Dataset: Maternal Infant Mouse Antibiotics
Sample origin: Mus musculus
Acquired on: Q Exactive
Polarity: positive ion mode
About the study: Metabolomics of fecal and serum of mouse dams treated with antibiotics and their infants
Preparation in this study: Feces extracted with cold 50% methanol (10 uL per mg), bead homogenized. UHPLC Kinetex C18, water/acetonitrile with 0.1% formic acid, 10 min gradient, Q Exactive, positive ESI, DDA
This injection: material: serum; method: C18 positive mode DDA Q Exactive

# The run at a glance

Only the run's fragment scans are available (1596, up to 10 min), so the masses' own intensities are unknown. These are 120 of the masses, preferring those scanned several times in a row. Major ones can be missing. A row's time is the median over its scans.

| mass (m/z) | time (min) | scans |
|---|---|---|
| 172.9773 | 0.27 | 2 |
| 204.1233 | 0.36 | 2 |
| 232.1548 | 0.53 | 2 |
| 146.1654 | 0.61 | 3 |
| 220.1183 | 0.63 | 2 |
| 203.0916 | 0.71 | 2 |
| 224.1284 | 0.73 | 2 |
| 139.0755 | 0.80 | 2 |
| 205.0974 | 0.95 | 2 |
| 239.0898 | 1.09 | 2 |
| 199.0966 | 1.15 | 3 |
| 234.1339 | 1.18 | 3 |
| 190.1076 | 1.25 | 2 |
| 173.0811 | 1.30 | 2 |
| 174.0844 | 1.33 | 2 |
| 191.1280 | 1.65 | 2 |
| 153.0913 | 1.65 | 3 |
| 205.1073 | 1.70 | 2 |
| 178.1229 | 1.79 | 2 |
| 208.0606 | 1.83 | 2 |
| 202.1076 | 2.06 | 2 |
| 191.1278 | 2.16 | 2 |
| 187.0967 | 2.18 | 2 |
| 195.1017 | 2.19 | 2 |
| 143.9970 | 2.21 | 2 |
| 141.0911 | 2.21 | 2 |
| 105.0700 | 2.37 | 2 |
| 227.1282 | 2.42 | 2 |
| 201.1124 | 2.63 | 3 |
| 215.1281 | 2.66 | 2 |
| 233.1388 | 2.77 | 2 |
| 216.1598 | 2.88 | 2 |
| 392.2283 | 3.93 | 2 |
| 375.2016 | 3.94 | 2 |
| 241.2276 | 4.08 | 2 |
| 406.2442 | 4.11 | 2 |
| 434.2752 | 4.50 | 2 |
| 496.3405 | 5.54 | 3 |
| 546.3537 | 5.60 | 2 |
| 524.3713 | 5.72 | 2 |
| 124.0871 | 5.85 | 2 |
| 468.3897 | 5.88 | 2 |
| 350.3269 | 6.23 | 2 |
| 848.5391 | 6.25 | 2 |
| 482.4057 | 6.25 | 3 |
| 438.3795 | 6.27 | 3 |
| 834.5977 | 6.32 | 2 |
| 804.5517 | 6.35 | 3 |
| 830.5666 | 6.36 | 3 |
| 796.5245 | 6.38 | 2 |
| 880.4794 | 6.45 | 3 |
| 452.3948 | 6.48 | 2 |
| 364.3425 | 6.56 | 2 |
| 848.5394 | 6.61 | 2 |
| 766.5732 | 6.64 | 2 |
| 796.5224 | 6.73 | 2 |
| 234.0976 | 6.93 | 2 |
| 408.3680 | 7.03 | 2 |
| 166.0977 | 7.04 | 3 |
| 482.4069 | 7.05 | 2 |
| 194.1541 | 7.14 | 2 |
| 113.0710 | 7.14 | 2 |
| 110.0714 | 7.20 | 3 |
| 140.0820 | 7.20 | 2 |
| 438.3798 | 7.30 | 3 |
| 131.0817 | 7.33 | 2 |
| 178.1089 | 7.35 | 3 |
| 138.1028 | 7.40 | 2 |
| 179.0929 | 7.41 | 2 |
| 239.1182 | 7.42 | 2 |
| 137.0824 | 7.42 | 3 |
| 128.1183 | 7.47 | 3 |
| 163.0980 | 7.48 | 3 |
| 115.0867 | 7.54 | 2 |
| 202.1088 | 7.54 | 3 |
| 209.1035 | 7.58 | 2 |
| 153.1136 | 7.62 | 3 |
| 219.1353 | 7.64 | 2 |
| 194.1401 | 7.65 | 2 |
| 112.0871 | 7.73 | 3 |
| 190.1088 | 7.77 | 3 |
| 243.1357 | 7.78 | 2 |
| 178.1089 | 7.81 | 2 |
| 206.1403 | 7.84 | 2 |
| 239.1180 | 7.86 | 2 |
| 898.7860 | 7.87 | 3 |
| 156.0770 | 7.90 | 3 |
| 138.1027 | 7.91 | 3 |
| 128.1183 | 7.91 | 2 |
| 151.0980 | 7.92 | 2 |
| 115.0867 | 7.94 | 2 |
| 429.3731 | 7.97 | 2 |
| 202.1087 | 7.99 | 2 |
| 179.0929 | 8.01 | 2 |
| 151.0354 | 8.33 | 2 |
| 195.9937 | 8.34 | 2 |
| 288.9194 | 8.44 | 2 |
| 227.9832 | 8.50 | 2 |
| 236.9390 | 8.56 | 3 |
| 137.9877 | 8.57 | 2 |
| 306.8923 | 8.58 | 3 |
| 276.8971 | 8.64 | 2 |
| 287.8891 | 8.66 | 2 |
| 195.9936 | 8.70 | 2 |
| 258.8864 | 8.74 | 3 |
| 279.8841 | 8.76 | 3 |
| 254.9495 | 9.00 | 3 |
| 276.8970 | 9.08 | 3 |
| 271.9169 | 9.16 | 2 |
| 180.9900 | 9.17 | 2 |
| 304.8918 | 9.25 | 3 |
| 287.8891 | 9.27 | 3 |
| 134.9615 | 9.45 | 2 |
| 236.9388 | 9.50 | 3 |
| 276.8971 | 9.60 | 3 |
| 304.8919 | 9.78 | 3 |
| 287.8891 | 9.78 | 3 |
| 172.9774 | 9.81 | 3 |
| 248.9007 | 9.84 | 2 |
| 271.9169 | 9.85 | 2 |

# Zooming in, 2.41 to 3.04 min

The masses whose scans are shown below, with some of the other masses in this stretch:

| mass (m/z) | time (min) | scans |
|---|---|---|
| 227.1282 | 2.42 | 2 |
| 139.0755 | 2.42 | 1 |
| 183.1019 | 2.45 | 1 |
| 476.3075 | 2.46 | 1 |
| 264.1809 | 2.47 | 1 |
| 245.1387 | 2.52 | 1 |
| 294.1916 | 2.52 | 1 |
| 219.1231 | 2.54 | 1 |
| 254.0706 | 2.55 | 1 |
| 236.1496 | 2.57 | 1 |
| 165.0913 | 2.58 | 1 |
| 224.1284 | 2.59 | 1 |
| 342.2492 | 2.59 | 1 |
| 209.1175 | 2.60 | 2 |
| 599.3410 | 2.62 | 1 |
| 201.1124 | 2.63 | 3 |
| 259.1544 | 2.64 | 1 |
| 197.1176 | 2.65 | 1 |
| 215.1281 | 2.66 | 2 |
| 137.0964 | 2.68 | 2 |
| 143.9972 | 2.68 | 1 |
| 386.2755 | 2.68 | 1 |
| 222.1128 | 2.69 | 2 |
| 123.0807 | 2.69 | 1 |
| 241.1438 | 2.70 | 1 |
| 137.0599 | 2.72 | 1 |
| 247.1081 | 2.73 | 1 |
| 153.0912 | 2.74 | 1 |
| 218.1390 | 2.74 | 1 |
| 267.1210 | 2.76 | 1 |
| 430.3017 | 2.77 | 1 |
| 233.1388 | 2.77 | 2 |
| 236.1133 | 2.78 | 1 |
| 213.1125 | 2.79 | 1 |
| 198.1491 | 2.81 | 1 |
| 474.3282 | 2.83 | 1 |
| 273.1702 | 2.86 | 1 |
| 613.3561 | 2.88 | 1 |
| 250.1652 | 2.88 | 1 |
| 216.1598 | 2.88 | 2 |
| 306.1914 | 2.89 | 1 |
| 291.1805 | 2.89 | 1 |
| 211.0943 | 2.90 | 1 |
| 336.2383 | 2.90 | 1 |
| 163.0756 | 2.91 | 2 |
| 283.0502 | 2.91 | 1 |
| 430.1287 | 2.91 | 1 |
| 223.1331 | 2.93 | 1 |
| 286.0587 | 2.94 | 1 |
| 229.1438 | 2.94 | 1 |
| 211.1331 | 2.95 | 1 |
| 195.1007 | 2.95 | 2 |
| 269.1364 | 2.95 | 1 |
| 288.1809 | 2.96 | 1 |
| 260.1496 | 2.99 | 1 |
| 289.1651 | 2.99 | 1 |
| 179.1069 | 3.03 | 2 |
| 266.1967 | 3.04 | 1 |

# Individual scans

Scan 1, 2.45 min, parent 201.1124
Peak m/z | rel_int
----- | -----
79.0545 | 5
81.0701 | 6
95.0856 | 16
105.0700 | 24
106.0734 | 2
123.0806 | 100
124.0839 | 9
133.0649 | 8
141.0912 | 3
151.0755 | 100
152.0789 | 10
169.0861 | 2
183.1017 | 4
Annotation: The ion is C10H17O4+.
Annotated peaks: 79.0545 = C6H7+; 81.0701 = C6H9+; 95.0856 = C7H11+; 105.0700 = C8H9+; 123.0806 = C8H11O+ (C2H6O3 lost); 133.0649 = C9H9O+; 151.0755 = C9H11O2+; 183.1017 = C10H15O3+ (H2O lost)

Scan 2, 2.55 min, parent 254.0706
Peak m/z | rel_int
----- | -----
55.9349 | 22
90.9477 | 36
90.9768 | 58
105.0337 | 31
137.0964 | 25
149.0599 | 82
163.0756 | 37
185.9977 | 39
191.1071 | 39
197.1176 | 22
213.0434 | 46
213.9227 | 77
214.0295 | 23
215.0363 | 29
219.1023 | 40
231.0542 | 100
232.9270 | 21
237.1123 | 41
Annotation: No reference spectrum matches. No confident formula. Small ions: 137.0964 C9H13O+.

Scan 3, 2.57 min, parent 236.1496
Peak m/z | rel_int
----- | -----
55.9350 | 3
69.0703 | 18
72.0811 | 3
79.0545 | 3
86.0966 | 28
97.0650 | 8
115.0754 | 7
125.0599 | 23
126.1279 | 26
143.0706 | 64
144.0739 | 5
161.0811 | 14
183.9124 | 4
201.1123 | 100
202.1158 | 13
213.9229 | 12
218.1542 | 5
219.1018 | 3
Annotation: The ion is C10H22NO5+.
Annotated peaks: 69.0703 = C5H9+; 97.0650 = C6H9O+; 115.0754 = C6H11O2+; 125.0599 = C7H9O2+; 143.0706 = C7H11O3+; 161.0811 = C7H13O4+ (C3H9NO lost); 201.1123 = C10H17O4+ (H2O + NH3 lost)

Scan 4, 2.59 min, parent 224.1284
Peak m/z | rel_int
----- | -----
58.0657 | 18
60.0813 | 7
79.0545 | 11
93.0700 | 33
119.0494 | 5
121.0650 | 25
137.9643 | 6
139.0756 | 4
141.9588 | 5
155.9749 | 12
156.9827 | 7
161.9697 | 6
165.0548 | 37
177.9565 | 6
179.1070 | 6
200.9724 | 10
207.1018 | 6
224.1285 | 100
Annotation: The ion is C12H18NO3+.
Annotated peaks: 58.0657 = C3H8N+; 60.0813 = C3H10N+; 79.0545 = C6H7+; 93.0700 = C7H9+; 119.0494 = C8H7O+; 121.0650 = C8H9O+; 139.0756 = C8H11O2+ (C4H7NO lost); 165.0548 = C9H9O3+ (C3H9N lost); 179.1070 = C11H15O2+ (CH3NO lost); 207.1018 = C12H15O3+ (NH3 lost); 224.1285 = precursor

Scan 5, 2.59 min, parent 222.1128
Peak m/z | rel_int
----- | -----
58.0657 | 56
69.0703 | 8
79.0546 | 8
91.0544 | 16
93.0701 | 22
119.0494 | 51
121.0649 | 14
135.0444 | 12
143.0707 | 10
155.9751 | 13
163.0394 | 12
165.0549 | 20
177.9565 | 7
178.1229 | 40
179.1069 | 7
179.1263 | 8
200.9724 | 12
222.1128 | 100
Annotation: The ion is C12H16NO3+.
Annotated peaks: 58.0657 = C3H8N+; 69.0703 = C5H9+; 79.0546 = C6H7+; 91.0544 = C7H7+; 93.0701 = C7H9+; 119.0494 = C8H7O+; 121.0649 = C8H9O+; 135.0444 = C8H7O2+ (C4H9NO lost); 143.0707 = C7H11O3+ (C5H5N lost); 163.0394 = C9H7O3+ (C3H9N lost); 165.0549 = C9H9O3+ (C3H7N lost); 178.1229 = C11H16NO+ (CO2 lost); 179.1069 = C11H15O2+ (HNCO lost); 222.1128 = precursor

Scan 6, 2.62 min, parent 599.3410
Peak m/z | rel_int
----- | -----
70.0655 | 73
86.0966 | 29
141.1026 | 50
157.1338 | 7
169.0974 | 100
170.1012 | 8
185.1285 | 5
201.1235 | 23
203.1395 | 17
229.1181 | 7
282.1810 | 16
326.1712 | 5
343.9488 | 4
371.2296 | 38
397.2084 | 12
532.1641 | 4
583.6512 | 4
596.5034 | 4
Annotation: C27H47N6O9+; most likely C27H46N6O9 as [M+H]+. No structure assigned. Class: Polypeptides.
Annotated peaks: 70.0655 = C4H8N+; 86.0966 = C5H12N+; 141.1026 = C7H13N2O+; 157.1338 = C8H17N2O+; 169.0974 = C8H13N2O2+; 185.1285 = C9H17N2O2+; 201.1235 = C9H17N2O3+; 203.1395 = C9H19N2O3+; 229.1181 = C10H17N2O4+; 282.1810 = C14H24N3O3+; 326.1712 = C15H24N3O5+; 371.2296 = C17H31N4O5+; 397.2084 = C18H29N4O6+

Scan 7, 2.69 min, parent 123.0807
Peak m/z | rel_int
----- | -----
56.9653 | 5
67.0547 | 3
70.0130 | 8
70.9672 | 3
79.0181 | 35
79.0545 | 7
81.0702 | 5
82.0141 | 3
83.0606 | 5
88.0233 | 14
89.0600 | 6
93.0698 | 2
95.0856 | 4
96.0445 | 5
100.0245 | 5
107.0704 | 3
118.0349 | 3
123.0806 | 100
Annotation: C8H11O+; most likely C8H10O as [M+H]+. No structure assigned.
Annotated peaks: 67.0547 = C5H7+ (C3H4O lost); 79.0181 = C5H3O+ (C3H8 lost); 79.0545 = C6H7+ (C2H4O lost); 81.0702 = C6H9+ (C2H2O lost); 93.0698 = C7H9+ (CH2O lost); 95.0856 = C7H11+ (CO lost); 123.0806 = precursor

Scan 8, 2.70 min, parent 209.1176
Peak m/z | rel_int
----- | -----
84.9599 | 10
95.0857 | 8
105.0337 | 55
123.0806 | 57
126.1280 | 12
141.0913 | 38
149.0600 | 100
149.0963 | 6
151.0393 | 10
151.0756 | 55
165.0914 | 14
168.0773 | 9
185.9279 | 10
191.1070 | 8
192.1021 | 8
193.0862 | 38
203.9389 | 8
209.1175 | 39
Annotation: The ion is C12H17O3+.
Annotated peaks: 95.0857 = C7H11+; 105.0337 = C7H5O+; 123.0806 = C8H11O+ (C4H6O2 lost); 141.0913 = C8H13O2+ (C4H4O lost); 149.0600 = C9H9O2+ (C3H8O lost); 149.0963 = C10H13O+ (C2H4O2 lost); 151.0393 = C8H7O3+ (C4H10 lost); 151.0756 = C9H11O2+ (C3H6O lost); 165.0914 = C10H13O2+ (C2H4O lost); 191.1070 = C12H15O2+ (H2O lost); 193.0862 = C11H13O3+ (CH4 lost); 209.1175 = precursor

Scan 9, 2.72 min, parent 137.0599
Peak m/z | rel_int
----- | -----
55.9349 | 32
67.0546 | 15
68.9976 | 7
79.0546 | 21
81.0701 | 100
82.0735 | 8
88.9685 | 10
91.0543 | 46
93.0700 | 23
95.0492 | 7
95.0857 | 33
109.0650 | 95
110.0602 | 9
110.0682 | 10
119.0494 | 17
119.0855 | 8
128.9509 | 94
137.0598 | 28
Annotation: The ion is C8H9O2+.
Annotated peaks: 67.0546 = C5H7+ (C3H2O2 lost); 68.9976 = C3HO2+ (C5H8 lost); 79.0546 = C6H7+ (C2H2O2 lost); 81.0701 = C6H9+ (C2O2 lost); 91.0543 = C7H7+ (CH2O2 lost); 93.0700 = C7H9+ (CO2 lost); 95.0492 = C6H7O+ (C2H2O lost); 109.0650 = C7H9O+ (CO lost); 119.0494 = C8H7O+ (H2O lost); 137.0598 = precursor

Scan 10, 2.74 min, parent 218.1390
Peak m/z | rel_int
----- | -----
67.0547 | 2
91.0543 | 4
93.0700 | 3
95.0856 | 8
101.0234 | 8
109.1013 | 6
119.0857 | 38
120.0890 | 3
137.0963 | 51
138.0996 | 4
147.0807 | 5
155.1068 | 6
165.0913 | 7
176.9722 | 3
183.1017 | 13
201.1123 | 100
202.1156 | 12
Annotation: The ion is C10H20NO4+.
Annotated peaks: 95.0856 = C7H11+; 101.0234 = C4H5O3+; 109.1013 = C8H13+; 119.0857 = C9H11+; 137.0963 = C9H13O+; 147.0807 = C10H11O+; 155.1068 = C9H15O2+ (CH5NO2 lost); 165.0913 = C10H13O2+ (2 H2O + NH3 lost); 183.1017 = C10H15O3+ (H2O + NH3 lost); 201.1123 = C10H17O4+ (NH3 lost)

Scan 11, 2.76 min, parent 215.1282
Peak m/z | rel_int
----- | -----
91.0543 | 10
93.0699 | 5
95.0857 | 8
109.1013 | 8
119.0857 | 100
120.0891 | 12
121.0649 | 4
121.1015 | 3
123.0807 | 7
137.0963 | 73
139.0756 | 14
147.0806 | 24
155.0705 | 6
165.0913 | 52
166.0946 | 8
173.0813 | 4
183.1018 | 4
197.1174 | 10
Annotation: C11H19O4+; most likely C11H18O4 as [M+H]+. No structure assigned.
Annotated peaks: 91.0543 = C7H7+; 93.0699 = C7H9+; 95.0857 = C7H11+; 109.1013 = C8H13+; 119.0857 = C9H11+; 123.0807 = C8H11O+ (C3H8O3 lost); 137.0963 = C9H13O+ (C2H6O3 lost); 139.0756 = C8H11O2+ (C3H8O2 lost); 147.0806 = C10H11O+; 155.0705 = C8H11O3+ (C3H8O lost); 165.0913 = C10H13O2+; 173.0813 = C8H13O4+ (C3H6 lost); 197.1174 = C11H17O3+ (H2O lost)

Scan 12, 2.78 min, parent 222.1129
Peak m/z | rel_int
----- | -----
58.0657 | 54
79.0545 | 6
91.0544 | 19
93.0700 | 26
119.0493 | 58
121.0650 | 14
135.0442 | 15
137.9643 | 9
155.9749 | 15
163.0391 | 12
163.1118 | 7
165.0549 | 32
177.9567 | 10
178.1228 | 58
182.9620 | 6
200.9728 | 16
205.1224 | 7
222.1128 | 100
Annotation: The ion is C12H16NO3+.
Annotated peaks: 58.0657 = C3H8N+; 79.0545 = C6H7+; 91.0544 = C7H7+; 93.0700 = C7H9+; 119.0493 = C8H7O+; 121.0650 = C8H9O+; 135.0442 = C8H7O2+ (C4H9NO lost); 163.0391 = C9H7O3+ (C3H9N lost); 163.1118 = C11H15O+ (CHNO2 lost); 165.0549 = C9H9O3+ (C3H7N lost); 178.1228 = C11H16NO+ (CO2 lost); 222.1128 = precursor

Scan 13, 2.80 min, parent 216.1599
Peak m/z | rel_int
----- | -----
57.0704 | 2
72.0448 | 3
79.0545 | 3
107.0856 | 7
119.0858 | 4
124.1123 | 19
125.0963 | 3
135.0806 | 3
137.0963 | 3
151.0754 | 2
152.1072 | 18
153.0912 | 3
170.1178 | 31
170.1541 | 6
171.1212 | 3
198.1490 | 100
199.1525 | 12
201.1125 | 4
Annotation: C11H22NO3+; most likely C11H21NO3 as [M+H]+. No structure assigned.
Annotated peaks: 107.0856 = C8H11+; 124.1123 = C8H14N+ (C3H8O3 lost); 152.1072 = C9H14NO+; 170.1178 = C9H16NO2+ (C2H6O lost); 170.1541 = C10H20NO+ (CH2O2 lost); 198.1490 = C11H20NO2+ (H2O lost)
Structure candidates for C11H21NO3 [M+H]+, most likely first: 9-(ethylamino)-9-oxononanoic acid, CCNC(=O)CCCCCCCC(=O)O (in silico) 0.08; CN(C)C(=O)CCCCCCCC(=O)O (in silico) 0.04; other 0.88

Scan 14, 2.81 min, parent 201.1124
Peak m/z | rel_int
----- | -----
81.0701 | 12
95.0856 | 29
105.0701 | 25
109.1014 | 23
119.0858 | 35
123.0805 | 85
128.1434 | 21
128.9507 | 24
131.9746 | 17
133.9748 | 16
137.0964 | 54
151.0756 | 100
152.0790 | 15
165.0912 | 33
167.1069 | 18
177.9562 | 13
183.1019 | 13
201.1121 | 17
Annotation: The ion is C10H17O4+.
Annotated peaks: 81.0701 = C6H9+; 95.0856 = C7H11+; 105.0701 = C8H9+; 109.1014 = C8H13+ (C2H4O4 lost); 119.0858 = C9H11+; 123.0805 = C8H11O+ (C2H6O3 lost); 137.0964 = C9H13O+ (CH2O2 + H2O lost); 151.0756 = C9H11O2+; 165.0912 = C10H13O2+ (2 H2O lost); 183.1019 = C10H15O3+ (H2O lost); 201.1121 = precursor

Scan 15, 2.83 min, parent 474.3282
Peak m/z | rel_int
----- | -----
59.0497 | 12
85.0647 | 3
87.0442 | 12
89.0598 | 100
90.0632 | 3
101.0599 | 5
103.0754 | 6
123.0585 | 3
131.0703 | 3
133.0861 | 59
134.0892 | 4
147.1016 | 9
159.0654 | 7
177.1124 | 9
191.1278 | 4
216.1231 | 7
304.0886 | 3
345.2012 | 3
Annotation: C21H48NO10+; most likely C21H44O10 as [M+NH4]+. No structure assigned. Class: Organooxygen compounds.
Annotated peaks: 59.0497 = C3H7O+; 87.0442 = C4H7O2+; 89.0598 = C4H9O2+; 101.0599 = C5H9O2+; 103.0754 = C5H11O2+; 133.0861 = C6H13O3+; 147.1016 = C7H15O3+; 159.0654 = C7H11O4+; 177.1124 = C8H17O4+; 216.1231 = C10H18NO4+
Structure candidates for C21H44O10 [M+NH4]+, most likely first: CCOCCOCCOCCOCCOCCOCCOCCOCCOCCOC 0.12; other 0.88

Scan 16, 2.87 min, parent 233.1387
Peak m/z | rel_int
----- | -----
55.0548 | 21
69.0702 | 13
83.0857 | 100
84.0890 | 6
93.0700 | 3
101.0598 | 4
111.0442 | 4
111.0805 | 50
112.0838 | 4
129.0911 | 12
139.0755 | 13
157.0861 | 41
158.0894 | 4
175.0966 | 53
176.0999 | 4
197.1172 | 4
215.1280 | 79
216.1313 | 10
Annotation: Tentatively 8-(3-hydroxypropoxy)-8-oxooctanoic acid, O=C(O)CCCCCCC(=O)OCCCO or a related isomer (C11H20O5, [M+H]+).
Annotated peaks: 55.0548 = C4H7+; 69.0702 = C5H9+; 83.0857 = C6H11+; 111.0442 = C6H7O2+; 111.0805 = C7H11O+; 129.0911 = C7H13O2+; 139.0755 = C8H11O2+; 157.0861 = C8H13O3+ (C3H8O2 lost); 175.0966 = C8H15O4+ (C3H6O lost); 215.1280 = C11H19O4+ (H2O lost)
Structure candidates for C11H20O5 [M+H]+, most likely first: 8-(3-hydroxypropoxy)-8-oxooctanoic acid, O=C(O)CCCCCCC(=O)OCCCO 0.38; CC(O)COC(=O)CCCCCCC(=O)O (in silico) 0.04; other 0.58

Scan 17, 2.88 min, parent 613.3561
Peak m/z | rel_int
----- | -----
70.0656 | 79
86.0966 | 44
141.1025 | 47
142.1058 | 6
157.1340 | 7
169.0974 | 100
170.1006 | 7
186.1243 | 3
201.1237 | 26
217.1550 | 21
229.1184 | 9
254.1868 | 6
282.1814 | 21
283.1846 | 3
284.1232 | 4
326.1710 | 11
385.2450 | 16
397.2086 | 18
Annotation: C28H49N6O9+; most likely C28H48N6O9 as [M+H]+. No structure assigned. Class: Polypeptides.
Annotated peaks: 70.0656 = C4H8N+; 86.0966 = C5H12N+; 141.1025 = C7H13N2O+; 157.1340 = C8H17N2O+; 169.0974 = C8H13N2O2+; 201.1237 = C9H17N2O3+; 217.1550 = C10H21N2O3+; 229.1184 = C10H17N2O4+; 254.1868 = C13H24N3O2+; 282.1814 = C14H24N3O3+; 326.1710 = C15H24N3O5+; 397.2086 = C18H29N4O6+

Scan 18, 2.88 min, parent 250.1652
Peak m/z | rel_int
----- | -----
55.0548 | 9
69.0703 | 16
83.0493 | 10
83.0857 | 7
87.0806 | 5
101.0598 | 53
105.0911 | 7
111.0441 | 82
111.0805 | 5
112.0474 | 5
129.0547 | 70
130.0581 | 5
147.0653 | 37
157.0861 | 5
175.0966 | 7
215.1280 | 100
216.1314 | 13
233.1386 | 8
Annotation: [M+NH4]+ of C11H20O5; best candidate, uncertain: neopentyl glycol adipate, CC(C)(CO)COC(=O)CCCCC(=O)O. Class: Hydroxy acids and derivatives.
Annotated peaks: 55.0548 = C4H7+; 69.0703 = C5H9+; 83.0493 = C5H7O+; 83.0857 = C6H11+; 87.0806 = C5H11O+; 101.0598 = C5H9O2+; 105.0911 = C5H13O2+; 111.0441 = C6H7O2+; 111.0805 = C7H11O+; 129.0547 = C6H9O3+; 147.0653 = C6H11O4+; 157.0861 = C8H13O3+; 175.0966 = C8H15O4+ (C3H9NO lost); 215.1280 = C11H19O4+ (H2O + NH3 lost); 233.1386 = C11H21O5+ (NH3 lost)
Structure candidates for C11H20O5 [M+NH4]+, most likely first: neopentyl glycol adipate, CC(C)(CO)COC(=O)CCCCC(=O)O 0.64; 6-(2-hydroxypentoxy)-6-oxohexanoic acid, CCCC(O)COC(=O)CCCCC(=O)O 0.04; 6-(3-hydroxypentoxy)-6-oxohexanoic acid, CCC(O)CCOC(=O)CCCCC(=O)O 0.04; 6-(5-hydroxypentoxy)-6-oxohexanoic acid, O=C(O)CCCCC(=O)OCCCCCO 0.03; other 0.25

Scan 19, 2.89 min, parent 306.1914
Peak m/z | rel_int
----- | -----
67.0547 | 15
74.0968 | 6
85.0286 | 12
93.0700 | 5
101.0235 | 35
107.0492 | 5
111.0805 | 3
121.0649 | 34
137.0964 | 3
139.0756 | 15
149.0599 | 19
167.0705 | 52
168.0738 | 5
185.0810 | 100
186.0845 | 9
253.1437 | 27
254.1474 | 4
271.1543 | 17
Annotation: C14H28NO6+; most likely C14H24O6 as [M+NH4]+. No structure assigned.
Annotated peaks: 67.0547 = C5H7+; 85.0286 = C4H5O2+; 93.0700 = C7H9+; 101.0235 = C4H5O3+; 107.0492 = C7H7O+; 121.0649 = C8H9O+; 139.0756 = C8H11O2+; 149.0599 = C9H9O2+; 167.0705 = C9H11O3+; 253.1437 = C14H21O4+ (2 H2O + NH3 lost); 271.1543 = C14H23O5+ (H2O + NH3 lost)

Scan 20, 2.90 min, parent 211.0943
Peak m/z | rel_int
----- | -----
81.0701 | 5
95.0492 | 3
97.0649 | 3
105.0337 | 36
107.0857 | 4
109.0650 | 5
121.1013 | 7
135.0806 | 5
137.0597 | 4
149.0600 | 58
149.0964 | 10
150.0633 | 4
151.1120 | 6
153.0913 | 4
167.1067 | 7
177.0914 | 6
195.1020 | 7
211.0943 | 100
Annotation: The ion is C9H16NaO4+. This ion alone may not settle the call.

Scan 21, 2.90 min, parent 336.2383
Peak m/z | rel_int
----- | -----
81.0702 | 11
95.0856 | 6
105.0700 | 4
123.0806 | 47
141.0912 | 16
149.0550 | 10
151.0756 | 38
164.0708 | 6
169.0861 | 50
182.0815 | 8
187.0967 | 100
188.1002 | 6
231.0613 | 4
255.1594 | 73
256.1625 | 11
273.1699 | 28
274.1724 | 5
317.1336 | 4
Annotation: C16H34NO6+; most likely C16H30O6 as [M+NH4]+. No structure assigned.
Annotated peaks: 81.0702 = C6H9+; 95.0856 = C7H11+; 123.0806 = C8H11O+; 141.0912 = C8H13O2+; 151.0756 = C9H11O2+; 164.0708 = C9H10NO2+; 169.0861 = C9H13O3+; 182.0815 = C9H12NO3+; 255.1594 = C14H23O4+; 273.1699 = C14H25O5+

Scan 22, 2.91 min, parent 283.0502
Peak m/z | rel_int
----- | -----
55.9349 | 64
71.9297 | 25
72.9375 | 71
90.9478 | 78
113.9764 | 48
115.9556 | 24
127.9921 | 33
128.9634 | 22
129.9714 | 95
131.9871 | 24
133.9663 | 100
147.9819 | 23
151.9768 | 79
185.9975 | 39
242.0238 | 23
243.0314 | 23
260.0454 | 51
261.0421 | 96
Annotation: Reads as inorganic or metal-containing ion.

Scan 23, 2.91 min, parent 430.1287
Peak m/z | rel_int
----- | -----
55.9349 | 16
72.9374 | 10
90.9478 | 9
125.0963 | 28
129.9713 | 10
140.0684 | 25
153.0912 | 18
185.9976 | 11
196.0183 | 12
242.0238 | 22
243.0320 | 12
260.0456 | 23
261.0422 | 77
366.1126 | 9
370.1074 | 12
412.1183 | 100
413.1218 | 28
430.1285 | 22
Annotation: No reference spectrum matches. No confident formula. Mass differences fit H2O to 412.1183, C2H4O2 to 370.1074. Small ions: 125.0963 C8H13O+.

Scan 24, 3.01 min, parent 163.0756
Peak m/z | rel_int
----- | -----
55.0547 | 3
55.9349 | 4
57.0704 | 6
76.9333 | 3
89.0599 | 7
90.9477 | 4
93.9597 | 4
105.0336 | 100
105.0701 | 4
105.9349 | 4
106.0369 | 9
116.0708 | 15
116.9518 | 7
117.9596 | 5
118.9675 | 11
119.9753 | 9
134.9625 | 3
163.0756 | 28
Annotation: The ion is C10H11O2+.
Annotated peaks: 105.0336 = C7H5O+ (C3H6O lost); 163.0756 = precursor
Structure candidates for C10H10O2 [M+H]+, most likely first: Benzoylacetone, CC(=O)CC(=O)c1ccccc1 0.17; Allyl benzoate, C=CCOC(=O)c1ccccc1 0.17; other 0.66

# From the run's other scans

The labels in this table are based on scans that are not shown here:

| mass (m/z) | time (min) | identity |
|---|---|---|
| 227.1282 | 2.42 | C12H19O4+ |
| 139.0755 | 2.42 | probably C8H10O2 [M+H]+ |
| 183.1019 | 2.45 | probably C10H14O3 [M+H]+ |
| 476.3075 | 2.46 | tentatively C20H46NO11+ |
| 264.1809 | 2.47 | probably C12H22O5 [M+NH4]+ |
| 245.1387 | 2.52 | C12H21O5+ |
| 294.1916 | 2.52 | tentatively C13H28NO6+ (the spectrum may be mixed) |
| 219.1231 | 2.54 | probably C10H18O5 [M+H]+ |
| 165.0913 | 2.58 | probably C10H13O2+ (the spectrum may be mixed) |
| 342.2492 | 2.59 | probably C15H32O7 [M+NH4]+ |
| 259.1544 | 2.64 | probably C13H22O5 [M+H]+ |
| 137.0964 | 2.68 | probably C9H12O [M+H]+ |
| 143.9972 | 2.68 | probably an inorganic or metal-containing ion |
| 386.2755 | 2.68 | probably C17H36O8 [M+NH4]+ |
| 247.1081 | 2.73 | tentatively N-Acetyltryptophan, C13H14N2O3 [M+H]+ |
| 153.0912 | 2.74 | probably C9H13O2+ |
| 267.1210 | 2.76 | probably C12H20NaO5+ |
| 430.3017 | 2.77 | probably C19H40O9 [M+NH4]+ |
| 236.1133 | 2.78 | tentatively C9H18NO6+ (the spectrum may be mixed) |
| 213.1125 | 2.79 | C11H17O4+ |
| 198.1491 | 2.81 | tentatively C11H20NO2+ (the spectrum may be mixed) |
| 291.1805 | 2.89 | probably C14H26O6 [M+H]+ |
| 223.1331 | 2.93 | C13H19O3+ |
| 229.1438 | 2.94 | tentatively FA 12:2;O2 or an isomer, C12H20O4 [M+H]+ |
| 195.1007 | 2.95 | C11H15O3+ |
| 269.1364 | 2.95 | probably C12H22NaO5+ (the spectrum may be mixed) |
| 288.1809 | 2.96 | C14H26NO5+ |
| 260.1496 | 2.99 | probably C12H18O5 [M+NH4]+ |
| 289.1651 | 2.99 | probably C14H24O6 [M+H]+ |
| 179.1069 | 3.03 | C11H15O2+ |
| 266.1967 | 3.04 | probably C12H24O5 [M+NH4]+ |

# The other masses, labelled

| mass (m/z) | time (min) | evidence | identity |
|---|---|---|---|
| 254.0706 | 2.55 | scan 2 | unknown |
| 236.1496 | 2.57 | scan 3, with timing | probably [M+NH4]+ of the molecule that gives 219.1231 (C10H18O5) |
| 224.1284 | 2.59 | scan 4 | C12H18NO3+ |
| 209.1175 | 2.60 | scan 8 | C12H17O3+ |
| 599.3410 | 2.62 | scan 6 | probably C27H46N6O9 [M+H]+ |
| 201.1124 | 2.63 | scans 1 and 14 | C10H17O4+ |
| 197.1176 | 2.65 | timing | probably [M+H-H2O]+ of the molecule that gives 215.1281 (C11H18O4) |
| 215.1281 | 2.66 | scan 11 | probably C11H18O4 [M+H]+ |
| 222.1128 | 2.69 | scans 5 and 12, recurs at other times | C12H16NO3+ (perhaps background, or a peak's tail) |
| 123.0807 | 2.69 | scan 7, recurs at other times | probably C8H10O [M+H]+ (perhaps background, or a peak's tail) |
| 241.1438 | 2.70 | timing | probably [M+H-H2O]+ of the molecule that gives 259.1544 (C13H22O5) |
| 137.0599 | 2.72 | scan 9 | C8H9O2+ |
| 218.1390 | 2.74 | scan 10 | C10H20NO4+ |
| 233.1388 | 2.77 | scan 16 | tentatively 8-(3-hydroxypropoxy)-8-oxooctanoic acid or an isomer, C11H20O5 [M+H]+ |
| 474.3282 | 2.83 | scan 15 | probably C21H44O10 [M+NH4]+ |
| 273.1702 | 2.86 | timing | probably [M+H-H2O]+ of the molecule that gives 291.1805 (C14H26O6) |
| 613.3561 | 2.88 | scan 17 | probably C28H48N6O9 [M+H]+ |
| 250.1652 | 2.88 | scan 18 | tentatively neopentyl glycol adipate, C11H20O5 [M+NH4]+, usually a lab contaminant |
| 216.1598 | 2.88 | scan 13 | probably C11H21NO3 [M+H]+ |
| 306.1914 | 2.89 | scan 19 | probably C14H24O6 [M+NH4]+ |
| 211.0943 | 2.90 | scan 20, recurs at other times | probably C9H16NaO4+ (perhaps background, or a peak's tail) |
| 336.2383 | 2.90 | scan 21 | probably C16H30O6 [M+NH4]+ |
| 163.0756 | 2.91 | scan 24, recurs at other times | C10H11O2+ (perhaps background, or a peak's tail) |
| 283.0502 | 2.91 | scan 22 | probably an inorganic or metal-containing ion |
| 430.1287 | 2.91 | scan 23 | unknown |
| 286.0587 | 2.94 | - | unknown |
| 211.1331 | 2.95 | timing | probably [M+H-H2O]+ of the molecule that gives 229.1438 (tentatively FA 12:2;O2 or an isomer) |

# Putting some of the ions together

- At 2.54 min, 2 masses probably come from one molecule, C10H18O5: 219.1231 [M+H]+ and 236.1496 [M+NH4]+.
- At 2.64 min, 2 masses probably come from one molecule, C13H22O5: 259.1544 [M+H]+ and 241.1438 [M+H-H2O]+.
- At 2.66 min, 2 masses probably come from one molecule, C11H18O4: 215.1281 [M+H]+ and 197.1176 [M+H-H2O]+.
- At 2.89 min, 2 masses probably come from one molecule, C14H26O6: 291.1805 [M+H]+ and 273.1702 [M+H-H2O]+.
- At 2.94 min, 2 masses probably come from one molecule, tentatively FA 12:2;O2 or an isomer (C12H20O4): 229.1438 [M+H]+ and 211.1331 [M+H-H2O]+.